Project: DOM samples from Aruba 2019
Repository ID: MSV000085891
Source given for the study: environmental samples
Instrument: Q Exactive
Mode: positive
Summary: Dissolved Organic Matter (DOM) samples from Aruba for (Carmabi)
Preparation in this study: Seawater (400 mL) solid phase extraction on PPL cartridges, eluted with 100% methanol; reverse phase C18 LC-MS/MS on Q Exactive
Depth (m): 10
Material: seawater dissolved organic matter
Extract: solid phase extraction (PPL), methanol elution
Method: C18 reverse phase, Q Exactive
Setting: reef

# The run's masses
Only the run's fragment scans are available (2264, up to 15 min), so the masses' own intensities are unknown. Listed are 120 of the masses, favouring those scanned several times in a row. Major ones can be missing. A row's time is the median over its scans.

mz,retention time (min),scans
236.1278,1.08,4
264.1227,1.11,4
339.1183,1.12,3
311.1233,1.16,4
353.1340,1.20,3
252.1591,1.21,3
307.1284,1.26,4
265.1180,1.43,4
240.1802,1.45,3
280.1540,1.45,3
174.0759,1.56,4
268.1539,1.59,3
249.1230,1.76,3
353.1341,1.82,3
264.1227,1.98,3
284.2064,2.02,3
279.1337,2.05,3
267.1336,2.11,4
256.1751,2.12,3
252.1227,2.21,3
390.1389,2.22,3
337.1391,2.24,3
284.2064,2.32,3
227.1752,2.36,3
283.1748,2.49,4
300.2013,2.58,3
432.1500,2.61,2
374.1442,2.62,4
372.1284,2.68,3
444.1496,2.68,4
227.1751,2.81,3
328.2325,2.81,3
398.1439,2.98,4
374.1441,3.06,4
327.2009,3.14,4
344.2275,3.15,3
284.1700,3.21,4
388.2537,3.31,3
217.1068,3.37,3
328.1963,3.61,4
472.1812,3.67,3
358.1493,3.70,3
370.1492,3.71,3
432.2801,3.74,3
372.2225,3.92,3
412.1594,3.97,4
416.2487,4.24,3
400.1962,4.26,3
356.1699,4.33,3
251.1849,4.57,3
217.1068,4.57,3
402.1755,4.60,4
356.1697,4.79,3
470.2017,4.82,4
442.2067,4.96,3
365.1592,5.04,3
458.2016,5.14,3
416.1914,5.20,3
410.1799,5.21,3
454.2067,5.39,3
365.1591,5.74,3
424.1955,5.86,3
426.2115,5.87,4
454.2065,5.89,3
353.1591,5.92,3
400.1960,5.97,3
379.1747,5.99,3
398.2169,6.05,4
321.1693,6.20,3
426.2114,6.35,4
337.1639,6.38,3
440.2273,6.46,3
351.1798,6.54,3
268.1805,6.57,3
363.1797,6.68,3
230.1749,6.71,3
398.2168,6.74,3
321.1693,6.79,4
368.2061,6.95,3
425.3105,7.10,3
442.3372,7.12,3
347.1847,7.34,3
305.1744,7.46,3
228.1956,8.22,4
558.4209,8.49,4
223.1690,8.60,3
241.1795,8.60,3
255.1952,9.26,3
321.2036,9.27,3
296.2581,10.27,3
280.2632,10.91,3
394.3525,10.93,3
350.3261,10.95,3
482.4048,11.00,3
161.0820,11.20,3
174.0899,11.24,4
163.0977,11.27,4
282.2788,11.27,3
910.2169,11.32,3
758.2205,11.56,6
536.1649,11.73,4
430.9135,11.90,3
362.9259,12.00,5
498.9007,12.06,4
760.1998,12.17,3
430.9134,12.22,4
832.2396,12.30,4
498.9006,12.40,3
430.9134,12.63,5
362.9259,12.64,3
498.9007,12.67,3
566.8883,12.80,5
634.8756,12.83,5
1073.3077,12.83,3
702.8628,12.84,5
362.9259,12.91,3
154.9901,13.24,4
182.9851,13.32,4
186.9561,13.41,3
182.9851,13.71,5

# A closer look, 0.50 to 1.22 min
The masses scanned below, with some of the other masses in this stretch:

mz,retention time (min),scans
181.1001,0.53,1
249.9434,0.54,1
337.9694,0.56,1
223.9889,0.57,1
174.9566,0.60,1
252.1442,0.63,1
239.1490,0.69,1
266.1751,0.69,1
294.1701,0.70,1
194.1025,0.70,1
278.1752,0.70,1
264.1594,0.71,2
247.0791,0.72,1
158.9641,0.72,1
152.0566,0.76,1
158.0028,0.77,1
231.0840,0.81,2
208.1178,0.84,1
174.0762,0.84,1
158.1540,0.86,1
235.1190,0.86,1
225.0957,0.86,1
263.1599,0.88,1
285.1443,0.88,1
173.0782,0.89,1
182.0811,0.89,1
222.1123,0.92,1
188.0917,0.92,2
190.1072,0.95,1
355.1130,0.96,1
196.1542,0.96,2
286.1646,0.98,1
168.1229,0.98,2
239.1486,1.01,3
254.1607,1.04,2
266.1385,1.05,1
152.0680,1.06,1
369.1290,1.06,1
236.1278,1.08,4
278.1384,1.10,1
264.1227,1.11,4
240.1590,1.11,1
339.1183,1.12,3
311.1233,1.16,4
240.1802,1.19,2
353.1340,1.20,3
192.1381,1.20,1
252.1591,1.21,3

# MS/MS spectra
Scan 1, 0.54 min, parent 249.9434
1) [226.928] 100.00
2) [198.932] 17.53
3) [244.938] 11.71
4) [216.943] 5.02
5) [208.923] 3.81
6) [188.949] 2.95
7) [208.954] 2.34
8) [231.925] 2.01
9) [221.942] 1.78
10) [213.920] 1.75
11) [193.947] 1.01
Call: Likely inorganic or metal-containing ion.

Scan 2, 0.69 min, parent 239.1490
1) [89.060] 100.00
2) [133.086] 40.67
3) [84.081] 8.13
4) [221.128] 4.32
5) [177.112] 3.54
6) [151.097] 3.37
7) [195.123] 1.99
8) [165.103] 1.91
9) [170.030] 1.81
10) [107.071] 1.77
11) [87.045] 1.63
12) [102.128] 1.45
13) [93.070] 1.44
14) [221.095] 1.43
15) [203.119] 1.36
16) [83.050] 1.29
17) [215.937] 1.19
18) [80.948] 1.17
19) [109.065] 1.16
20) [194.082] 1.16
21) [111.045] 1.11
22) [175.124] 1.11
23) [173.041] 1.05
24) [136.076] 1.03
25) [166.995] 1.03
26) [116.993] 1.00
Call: [M+H]+ of C10H22O6, probably pentaethylene glycol, OCCOCCOCCOCCOCCO. Likely class: Organooxygen compounds.
Structure candidates for C10H22O6 [M+H]+, most likely first: 0.83 pentaethylene glycol, OCCOCCOCCOCCOCCO; 0.17 other
Peaks: m/z 133.086 C6H13O3+ from *CCOCCOCCO; m/z 89.060 C4H9O2+ from *CCOCCO

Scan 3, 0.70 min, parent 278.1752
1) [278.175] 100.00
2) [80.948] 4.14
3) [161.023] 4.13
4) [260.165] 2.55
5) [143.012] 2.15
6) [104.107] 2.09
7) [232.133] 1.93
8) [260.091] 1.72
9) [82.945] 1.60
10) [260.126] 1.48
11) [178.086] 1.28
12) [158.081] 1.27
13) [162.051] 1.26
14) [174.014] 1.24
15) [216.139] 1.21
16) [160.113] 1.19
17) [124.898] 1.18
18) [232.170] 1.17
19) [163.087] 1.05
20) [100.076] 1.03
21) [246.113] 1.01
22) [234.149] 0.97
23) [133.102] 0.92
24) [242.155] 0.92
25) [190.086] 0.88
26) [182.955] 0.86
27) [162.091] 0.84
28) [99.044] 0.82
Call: Best ion formula, uncertain: C16H24NO3+.
Peaks: m/z 278.175 C16H24NO3+ (precursor); m/z 260.165 C16H22NO2+ (loss of H2O); m/z 242.155 C16H20NO+ (loss of 2 H2O); m/z 234.149 C14H20NO2+ (loss of C2H4O); m/z 232.170 C15H22NO+ (loss of CH2O2); m/z 232.133 C14H18NO2+ (loss of C2H6O); m/z 216.139 C14H18NO+ (loss of C2H6O2); m/z 190.086 C11H12NO2+ (loss of C5H12O); m/z 178.086 C10H12NO2+; m/z 162.091 C10H12NO+; m/z 160.113 C11H14N+; m/z 158.081 C7H12NO3+; m/z 133.102 C10H13+; m/z 104.107 C5H14NO+; m/z 100.076 C5H10NO+; m/z 99.044 C5H7O2+

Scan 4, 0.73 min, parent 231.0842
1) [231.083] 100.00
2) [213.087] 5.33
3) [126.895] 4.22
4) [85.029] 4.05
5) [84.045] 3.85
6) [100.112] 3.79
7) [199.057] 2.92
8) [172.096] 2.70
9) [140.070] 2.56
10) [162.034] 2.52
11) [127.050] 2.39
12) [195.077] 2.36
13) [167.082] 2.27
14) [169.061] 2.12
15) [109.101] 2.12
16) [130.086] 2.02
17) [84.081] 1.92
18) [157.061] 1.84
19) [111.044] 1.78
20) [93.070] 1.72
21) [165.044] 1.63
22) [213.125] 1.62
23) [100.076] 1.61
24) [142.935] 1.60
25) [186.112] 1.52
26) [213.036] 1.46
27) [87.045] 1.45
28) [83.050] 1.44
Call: Fragments with one fitting formula: 169.061 C7H9N2O3+, 167.082 C8H11N2O2+, 157.061 C6H9N2O3+, 127.050 C5H7N2O2+, 100.076 C5H10NO+, 93.070 C7H9+, 87.045 C4H7O2+, 84.081 C5H10N+, 84.045 C4H6NO+. Commonly read as 84.081 (lysine or pipecolate immonium), 84.045 (glutamate or glutamine fragment), though other structures fit.

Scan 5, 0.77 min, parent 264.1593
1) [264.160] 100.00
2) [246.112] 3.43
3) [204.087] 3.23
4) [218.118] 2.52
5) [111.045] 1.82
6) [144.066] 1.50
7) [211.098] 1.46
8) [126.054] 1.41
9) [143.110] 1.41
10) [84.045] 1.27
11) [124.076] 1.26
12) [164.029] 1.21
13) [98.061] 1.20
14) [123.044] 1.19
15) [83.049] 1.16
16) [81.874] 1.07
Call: Best ion formula, uncertain: C15H22NO3+.
Peaks: m/z 264.160 C15H22NO3+ (precursor); m/z 218.118 C13H16NO2+ (loss of C2H6O); m/z 144.066 C6H10NO3+; m/z 126.054 C6H8NO2+; m/z 124.076 C7H10NO+; m/z 123.044 C7H7O2+; m/z 111.045 C6H7O2+; m/z 98.061 C5H8NO+; m/z 84.045 C4H6NO+; m/z 83.049 C5H7O+

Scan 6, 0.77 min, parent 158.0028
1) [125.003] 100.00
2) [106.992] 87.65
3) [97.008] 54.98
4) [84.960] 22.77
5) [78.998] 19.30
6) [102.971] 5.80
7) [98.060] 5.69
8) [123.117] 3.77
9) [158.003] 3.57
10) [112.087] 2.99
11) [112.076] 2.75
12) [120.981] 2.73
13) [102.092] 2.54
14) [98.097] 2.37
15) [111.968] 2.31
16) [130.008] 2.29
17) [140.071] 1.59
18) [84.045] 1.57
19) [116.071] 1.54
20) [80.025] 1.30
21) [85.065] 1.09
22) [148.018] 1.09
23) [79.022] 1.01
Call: Reads as calcium adduct ion (CaC6H4N3+).

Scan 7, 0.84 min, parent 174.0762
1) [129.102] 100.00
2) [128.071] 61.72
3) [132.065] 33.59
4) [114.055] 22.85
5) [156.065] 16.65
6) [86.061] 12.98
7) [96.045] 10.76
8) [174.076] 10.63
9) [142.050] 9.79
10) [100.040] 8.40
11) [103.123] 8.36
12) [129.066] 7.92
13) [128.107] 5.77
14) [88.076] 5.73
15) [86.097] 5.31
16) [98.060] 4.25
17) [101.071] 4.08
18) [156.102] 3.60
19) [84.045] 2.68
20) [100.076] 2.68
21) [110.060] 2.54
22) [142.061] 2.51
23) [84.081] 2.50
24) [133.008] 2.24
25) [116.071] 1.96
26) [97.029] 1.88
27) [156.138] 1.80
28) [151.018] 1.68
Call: C7H12NO4+; most likely C7H11NO4 as [M+H]+. No structure assigned.
Peaks: m/z 174.076 C7H12NO4+ (precursor); m/z 156.065 C7H10NO3+ (loss of H2O); m/z 142.050 C6H8NO3+ (loss of CH4O); m/z 132.065 C5H10NO3+ (loss of C2H2O); m/z 128.071 C6H10NO2+ (loss of CH2O2); m/z 114.055 C5H8NO2+ (loss of C2H4O2); m/z 100.040 C4H6NO2+ (loss of C3H6O2); m/z 98.060 C5H8NO+ (loss of C2H4O3); m/z 96.045 C5H6NO+ (loss of C2H6O3); m/z 88.076 C4H10NO+ (loss of C3H2O3); m/z 86.097 C5H12N+ (loss of C2O4); m/z 86.061 C4H8NO+ (loss of C3H4O3)

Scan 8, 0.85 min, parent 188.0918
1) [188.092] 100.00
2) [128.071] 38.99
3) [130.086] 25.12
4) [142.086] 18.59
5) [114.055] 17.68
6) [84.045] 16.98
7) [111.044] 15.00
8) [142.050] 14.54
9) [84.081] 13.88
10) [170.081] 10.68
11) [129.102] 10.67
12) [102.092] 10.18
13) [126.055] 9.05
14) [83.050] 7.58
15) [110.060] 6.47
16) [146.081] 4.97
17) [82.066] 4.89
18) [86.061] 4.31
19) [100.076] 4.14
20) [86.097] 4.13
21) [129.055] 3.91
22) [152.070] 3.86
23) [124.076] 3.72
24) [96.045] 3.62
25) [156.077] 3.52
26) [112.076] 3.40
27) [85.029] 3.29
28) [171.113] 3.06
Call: C8H14NO4+; most likely C8H13NO4 as [M+H]+. No structure assigned.
Peaks: m/z 188.092 C8H14NO4+ (precursor); m/z 170.081 C8H12NO3+ (loss of H2O); m/z 152.070 C8H10NO2+ (loss of 2 H2O); m/z 146.081 C6H12NO3+ (loss of C2H2O); m/z 142.086 C7H12NO2+ (loss of CH2O2); m/z 142.050 C6H8NO3+ (loss of C2H6O); m/z 130.086 C6H12NO2+ (loss of C2H2O2); m/z 129.055 C6H9O3+ (loss of C2H5NO); m/z 128.071 C6H10NO2+ (loss of C2H4O2); m/z 126.055 C6H8NO2+ (loss of C2H6O2); m/z 124.076 C7H10NO+ (loss of CH2O2 + H2O); m/z 114.055 C5H8NO2+ (loss of C3H6O2); m/z 112.076 C6H10NO+ (loss of C2H4O3); m/z 111.044 C6H7O2+ (loss of C2H7NO2); m/z 110.060 C6H8NO+ (loss of C2H6O3); m/z 102.092 C5H12NO+ (loss of C3H2O3); m/z 100.076 C5H10NO+ (loss of C3H4O3); m/z 96.045 C5H6NO+ (loss of C3H8O3); m/z 86.097 C5H12N+; m/z 86.061 C4H8NO+; m/z 85.029 C4H5O2+; m/z 84.081 C5H10N+; m/z 84.045 C4H6NO+; m/z 83.050 C5H7O+; m/z 82.066 C5H8N+

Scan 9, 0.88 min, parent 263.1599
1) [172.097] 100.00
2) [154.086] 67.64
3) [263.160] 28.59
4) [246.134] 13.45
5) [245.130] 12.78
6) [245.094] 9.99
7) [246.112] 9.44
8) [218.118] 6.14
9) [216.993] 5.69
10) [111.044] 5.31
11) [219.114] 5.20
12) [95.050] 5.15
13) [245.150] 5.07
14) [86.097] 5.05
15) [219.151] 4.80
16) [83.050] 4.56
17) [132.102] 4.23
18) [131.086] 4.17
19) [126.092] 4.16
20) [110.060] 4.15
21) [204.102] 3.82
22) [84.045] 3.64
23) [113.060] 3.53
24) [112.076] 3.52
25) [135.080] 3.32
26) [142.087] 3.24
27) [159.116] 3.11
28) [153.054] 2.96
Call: C11H23N2O5+; most likely C11H22N2O5 as [M+H]+. No structure assigned.
Peaks: m/z 263.160 C11H23N2O5+ (precursor); m/z 246.134 C11H20NO5+ (loss of NH3); m/z 245.150 C11H21N2O4+ (loss of H2O); m/z 172.097 C8H14NO3+ (loss of C3H9NO2); m/z 154.086 C8H12NO2+; m/z 132.102 C6H14NO2+; m/z 131.086 C10H11+; m/z 126.092 C7H12NO+; m/z 111.044 C6H7O2+; m/z 110.060 C6H8NO+; m/z 95.050 C6H7O+; m/z 86.097 C5H12N+; m/z 83.050 C5H7O+

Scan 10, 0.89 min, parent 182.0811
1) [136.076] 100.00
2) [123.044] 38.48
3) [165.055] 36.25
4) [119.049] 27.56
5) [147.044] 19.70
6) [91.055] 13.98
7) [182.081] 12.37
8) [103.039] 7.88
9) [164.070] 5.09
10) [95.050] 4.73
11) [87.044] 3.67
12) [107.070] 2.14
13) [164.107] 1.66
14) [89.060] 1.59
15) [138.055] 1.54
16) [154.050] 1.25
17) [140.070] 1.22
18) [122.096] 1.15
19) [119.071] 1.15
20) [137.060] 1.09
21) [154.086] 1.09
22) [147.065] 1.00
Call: Putatively Tyrosine (C9H11NO3, [M+H]+): NC(Cc1ccc(O)cc1)C(=O)O. Compound class: Carboxylic acids and derivatives.
Peaks: m/z 182.081 C9H12NO3+ (precursor); m/z 165.055 C9H9O3+ (loss of NH3); m/z 147.044 C9H7O2+ (loss of H2O + NH3); m/z 136.076 C8H10NO+ (loss of CH2O2); m/z 123.044 C7H7O2+ (loss of C2H5NO); m/z 119.049 C8H7O+ (loss of CH5NO2); m/z 95.050 C6H7O+ (loss of C3H5NO2); m/z 91.055 C7H7+ (loss of C2H5NO3)

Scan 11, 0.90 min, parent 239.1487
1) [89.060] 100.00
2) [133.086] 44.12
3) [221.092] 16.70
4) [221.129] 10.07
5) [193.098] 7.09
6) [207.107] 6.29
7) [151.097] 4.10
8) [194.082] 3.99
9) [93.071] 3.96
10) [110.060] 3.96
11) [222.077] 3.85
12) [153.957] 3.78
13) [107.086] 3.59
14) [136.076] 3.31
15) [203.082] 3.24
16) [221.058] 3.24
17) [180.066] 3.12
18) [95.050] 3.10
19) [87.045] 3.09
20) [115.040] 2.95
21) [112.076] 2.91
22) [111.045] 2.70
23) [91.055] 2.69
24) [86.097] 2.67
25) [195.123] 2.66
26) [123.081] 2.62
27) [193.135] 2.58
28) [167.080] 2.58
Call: Ranked ion formulas (unconfirmed): C10H23O6+, score 0.67. The first would be C10H22O6 as [M+H]+. If C10H23O6+: fragment formulas: 151.097 C6H15O4+, 133.086 C6H13O3+, 89.060 C4H9O2+.

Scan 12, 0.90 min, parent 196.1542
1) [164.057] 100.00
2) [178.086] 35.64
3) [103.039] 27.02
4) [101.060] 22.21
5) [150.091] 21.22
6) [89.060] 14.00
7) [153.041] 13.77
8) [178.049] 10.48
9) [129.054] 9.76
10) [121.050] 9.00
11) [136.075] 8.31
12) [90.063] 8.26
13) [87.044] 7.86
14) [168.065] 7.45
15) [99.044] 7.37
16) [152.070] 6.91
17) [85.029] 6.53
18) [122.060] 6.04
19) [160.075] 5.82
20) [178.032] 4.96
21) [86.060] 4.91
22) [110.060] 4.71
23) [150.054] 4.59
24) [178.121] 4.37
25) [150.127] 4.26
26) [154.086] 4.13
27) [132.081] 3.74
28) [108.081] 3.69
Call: Best ion formula, uncertain: C8H22NO4+. The call may need more than this one scan.

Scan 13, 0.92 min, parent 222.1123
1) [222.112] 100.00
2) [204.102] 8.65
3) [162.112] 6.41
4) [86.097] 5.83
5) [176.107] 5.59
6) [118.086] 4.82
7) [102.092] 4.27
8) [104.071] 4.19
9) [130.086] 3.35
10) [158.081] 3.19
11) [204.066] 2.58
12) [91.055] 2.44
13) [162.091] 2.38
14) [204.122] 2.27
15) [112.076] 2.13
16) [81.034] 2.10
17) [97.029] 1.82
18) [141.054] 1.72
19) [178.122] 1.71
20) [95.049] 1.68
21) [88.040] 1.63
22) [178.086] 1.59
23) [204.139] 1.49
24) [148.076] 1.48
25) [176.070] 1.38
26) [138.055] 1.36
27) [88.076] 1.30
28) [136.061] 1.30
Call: The ion is C12H16NO3+.
Peaks: m/z 222.112 C12H16NO3+ (precursor); m/z 204.102 C12H14NO2+ (loss of H2O); m/z 178.122 C11H16NO+ (loss of CO2); m/z 178.086 C10H12NO2+ (loss of C2H4O); m/z 176.107 C11H14NO+ (loss of CH2O2); m/z 176.070 C10H10NO2+ (loss of C2H6O); m/z 162.091 C10H12NO+ (loss of C2H4O2); m/z 158.081 C7H12NO3+ (loss of C5H4); m/z 148.076 C9H10NO+ (loss of C3H6O2); m/z 141.054 C7H9O3+ (loss of C5H7N); m/z 138.055 C7H8NO2+ (loss of C5H8O); m/z 130.086 C6H12NO2+ (loss of C6H4O); m/z 118.086 C5H12NO2+; m/z 112.076 C6H10NO+; m/z 104.071 C4H10NO2+; m/z 102.092 C5H12NO+; m/z 97.029 C5H5O2+; m/z 95.049 C6H7O+; m/z 91.055 C7H7+; m/z 88.076 C4H10NO+; m/z 88.040 C3H6NO2+; m/z 86.097 C5H12N+; m/z 81.034 C5H5O+

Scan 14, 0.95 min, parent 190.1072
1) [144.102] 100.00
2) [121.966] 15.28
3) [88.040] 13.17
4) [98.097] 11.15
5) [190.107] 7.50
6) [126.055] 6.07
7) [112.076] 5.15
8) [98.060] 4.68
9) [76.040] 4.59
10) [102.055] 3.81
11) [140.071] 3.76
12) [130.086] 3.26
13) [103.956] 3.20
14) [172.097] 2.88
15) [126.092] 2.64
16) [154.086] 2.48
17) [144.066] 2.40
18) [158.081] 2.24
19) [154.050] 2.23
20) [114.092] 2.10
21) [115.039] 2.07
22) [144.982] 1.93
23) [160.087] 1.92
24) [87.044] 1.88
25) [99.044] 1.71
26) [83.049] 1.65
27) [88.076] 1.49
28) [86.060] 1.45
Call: The ion is C8H16NO4+. Likely class: Carboxylic acids and derivatives.
Peaks: m/z 190.107 C8H16NO4+ (precursor); m/z 144.102 C7H14NO2+ (loss of CH2O2); m/z 126.055 C6H8NO2+; m/z 112.076 C6H10NO+ (loss of C2H6O3); m/z 98.097 C6H12N+ (loss of C2H4O4); m/z 98.060 C5H8NO+ (loss of C3H8O3); m/z 88.040 C3H6NO2+; m/z 76.040 C2H6NO2+

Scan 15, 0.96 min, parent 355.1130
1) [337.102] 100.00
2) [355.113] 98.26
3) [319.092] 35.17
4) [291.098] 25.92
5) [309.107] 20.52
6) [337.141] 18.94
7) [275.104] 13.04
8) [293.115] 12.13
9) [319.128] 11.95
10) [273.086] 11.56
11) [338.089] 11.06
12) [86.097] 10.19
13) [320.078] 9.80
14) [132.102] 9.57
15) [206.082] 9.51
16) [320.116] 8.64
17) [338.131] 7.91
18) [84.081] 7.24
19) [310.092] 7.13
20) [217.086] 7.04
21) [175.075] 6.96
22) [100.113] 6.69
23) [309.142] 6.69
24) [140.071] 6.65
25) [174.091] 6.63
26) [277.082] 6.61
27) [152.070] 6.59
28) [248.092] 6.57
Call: C15H19N2O8+; most likely C15H18N2O8 as [M+H]+. No structure assigned.

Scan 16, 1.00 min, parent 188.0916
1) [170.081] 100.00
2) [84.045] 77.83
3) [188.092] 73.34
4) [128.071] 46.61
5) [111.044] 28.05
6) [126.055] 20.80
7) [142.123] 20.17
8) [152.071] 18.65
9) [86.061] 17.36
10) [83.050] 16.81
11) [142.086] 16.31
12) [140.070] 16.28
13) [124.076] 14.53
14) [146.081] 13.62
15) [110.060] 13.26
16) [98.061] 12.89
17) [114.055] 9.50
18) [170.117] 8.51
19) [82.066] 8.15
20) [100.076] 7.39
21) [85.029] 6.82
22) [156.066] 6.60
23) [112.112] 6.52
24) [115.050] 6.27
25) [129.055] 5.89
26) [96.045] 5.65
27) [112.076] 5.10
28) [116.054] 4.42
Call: The ion is C8H14NO4+. Likely class: Organooxygen compounds.
Peaks: m/z 188.092 C8H14NO4+ (precursor); m/z 170.081 C8H12NO3+ (loss of H2O); m/z 156.066 C7H10NO3+ (loss of CH4O); m/z 152.071 C8H10NO2+ (loss of 2 H2O); m/z 146.081 C6H12NO3+ (loss of C2H2O); m/z 142.086 C7H12NO2+ (loss of CH2O2); m/z 140.070 C7H10NO2+ (loss of CH4O2); m/z 129.055 C6H9O3+ (loss of C2H5NO); m/z 128.071 C6H10NO2+ (loss of C2H4O2); m/z 126.055 C6H8NO2+ (loss of C2H6O2); m/z 124.076 C7H10NO+ (loss of CH2O2 + H2O); m/z 114.055 C5H8NO2+ (loss of C3H6O2); m/z 112.076 C6H10NO+ (loss of C2H4O3); m/z 111.044 C6H7O2+ (loss of C2H7NO2); m/z 110.060 C6H8NO+ (loss of C2H6O3); m/z 100.076 C5H10NO+ (loss of C3H4O3); m/z 98.061 C5H8NO+ (loss of C3H6O3); m/z 96.045 C5H6NO+ (loss of C3H8O3); m/z 86.061 C4H8NO+; m/z 85.029 C4H5O2+; m/z 84.045 C4H6NO+; m/z 83.050 C5H7O+; m/z 82.066 C5H8N+

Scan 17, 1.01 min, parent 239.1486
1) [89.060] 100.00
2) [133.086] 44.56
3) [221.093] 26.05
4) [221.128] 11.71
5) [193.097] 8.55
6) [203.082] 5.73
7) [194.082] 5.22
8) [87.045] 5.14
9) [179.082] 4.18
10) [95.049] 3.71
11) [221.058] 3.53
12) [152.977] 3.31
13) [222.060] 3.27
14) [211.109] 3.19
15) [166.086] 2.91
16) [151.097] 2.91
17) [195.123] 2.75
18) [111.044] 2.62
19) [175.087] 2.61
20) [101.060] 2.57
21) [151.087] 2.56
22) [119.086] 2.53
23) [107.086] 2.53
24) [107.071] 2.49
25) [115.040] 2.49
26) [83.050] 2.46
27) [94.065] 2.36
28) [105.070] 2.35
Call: Ranked ion formulas (unconfirmed): C10H23O6+, score 0.67. The first would be C10H22O6 as [M+H]+. If C10H23O6+: fragments: 133.086 C6H13O3+, 89.060 C4H9O2+, 87.045 C4H7O2+. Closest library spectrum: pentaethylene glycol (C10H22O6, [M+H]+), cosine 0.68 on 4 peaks; too weak to name it.

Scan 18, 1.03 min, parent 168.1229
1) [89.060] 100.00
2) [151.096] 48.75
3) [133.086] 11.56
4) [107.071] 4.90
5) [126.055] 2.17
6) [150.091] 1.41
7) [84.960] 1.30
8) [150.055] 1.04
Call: [M+NH4]+ of C6H14O4, probably Triethylene glycol, OCCOCCOCCO. Likely class: Organooxygen compounds.
Structure candidates for C6H14O4 [M+NH4]+, most likely first: 0.81 Triethylene glycol, OCCOCCOCCO; 0.19 other
Peaks: m/z 151.096 C6H15O4+ (loss of NH3); m/z 133.086 C6H13O3+ (loss of H2O + NH3); m/z 107.071 C4H11O3+ from *OCCOCCO; m/z 89.060 C4H9O2+ from *CCOCCO

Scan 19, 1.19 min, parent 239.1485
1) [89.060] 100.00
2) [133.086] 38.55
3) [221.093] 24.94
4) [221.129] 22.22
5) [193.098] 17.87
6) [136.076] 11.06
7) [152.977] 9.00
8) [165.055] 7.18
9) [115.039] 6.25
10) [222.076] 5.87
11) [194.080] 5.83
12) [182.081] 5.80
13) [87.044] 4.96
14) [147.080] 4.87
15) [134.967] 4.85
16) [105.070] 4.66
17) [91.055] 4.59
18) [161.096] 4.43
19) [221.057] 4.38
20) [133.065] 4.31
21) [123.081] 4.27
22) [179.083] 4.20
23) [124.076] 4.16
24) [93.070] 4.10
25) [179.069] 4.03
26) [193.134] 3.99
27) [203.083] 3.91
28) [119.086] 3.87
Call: Fragments with one fitting formula: 133.086 C6H13O3+, 89.060 C4H9O2+. Commonly read as 133.086 (polyethylene glycol unit), 89.060 (polyethylene glycol unit), though other structures fit. Ranked ion formulas (unconfirmed): C10H23O6+, score 0.42. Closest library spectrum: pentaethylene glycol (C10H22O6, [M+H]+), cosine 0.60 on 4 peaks; too weak to name it.

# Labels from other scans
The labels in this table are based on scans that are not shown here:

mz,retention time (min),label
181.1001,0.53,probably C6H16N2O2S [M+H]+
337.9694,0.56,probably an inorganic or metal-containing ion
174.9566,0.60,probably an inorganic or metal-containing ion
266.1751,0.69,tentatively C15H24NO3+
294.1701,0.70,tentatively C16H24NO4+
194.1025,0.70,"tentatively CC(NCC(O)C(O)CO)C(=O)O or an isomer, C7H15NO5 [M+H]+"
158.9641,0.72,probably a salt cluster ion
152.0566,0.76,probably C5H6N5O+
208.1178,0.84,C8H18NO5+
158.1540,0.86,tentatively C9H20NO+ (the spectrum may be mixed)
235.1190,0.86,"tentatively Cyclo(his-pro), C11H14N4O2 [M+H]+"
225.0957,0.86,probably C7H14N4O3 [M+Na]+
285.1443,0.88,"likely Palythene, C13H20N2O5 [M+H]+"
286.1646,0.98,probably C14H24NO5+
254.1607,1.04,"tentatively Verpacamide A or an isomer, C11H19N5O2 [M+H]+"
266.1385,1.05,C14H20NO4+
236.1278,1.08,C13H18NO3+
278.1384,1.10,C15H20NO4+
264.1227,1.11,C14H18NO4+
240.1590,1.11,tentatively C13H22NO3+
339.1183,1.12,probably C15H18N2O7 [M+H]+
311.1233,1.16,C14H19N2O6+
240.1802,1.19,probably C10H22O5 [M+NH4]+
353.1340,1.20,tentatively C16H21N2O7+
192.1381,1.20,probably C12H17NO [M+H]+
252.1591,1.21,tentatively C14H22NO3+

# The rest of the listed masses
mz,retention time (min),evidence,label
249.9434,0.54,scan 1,probably an inorganic or metal-containing ion
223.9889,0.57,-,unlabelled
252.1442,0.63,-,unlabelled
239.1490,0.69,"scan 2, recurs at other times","likely pentaethylene glycol, C10H22O6 [M+H]+, usually a lab contaminant (perhaps background, or a peak's tail)"
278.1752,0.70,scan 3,tentatively C16H24NO3+
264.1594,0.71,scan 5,tentatively C15H22NO3+
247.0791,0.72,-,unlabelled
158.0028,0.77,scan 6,probably a calcium adduct ion
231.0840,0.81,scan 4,unlabelled
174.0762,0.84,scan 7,probably C7H11NO4 [M+H]+
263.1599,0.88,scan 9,probably C11H22N2O5 [M+H]+
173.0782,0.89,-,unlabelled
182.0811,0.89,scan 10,"putatively Tyrosine, C9H11NO3 [M+H]+"
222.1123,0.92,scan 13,C12H16NO3+
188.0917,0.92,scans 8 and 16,probably C8H13NO4 [M+H]+
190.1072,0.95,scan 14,C8H16NO4+
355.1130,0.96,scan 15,probably C15H18N2O8 [M+H]+
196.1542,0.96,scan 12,tentatively C8H22NO4+
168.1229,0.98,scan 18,"likely Triethylene glycol, C6H14O4 [M+NH4]+, usually a lab contaminant"
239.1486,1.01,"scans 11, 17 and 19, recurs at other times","unlabelled (perhaps background, or a peak's tail)"
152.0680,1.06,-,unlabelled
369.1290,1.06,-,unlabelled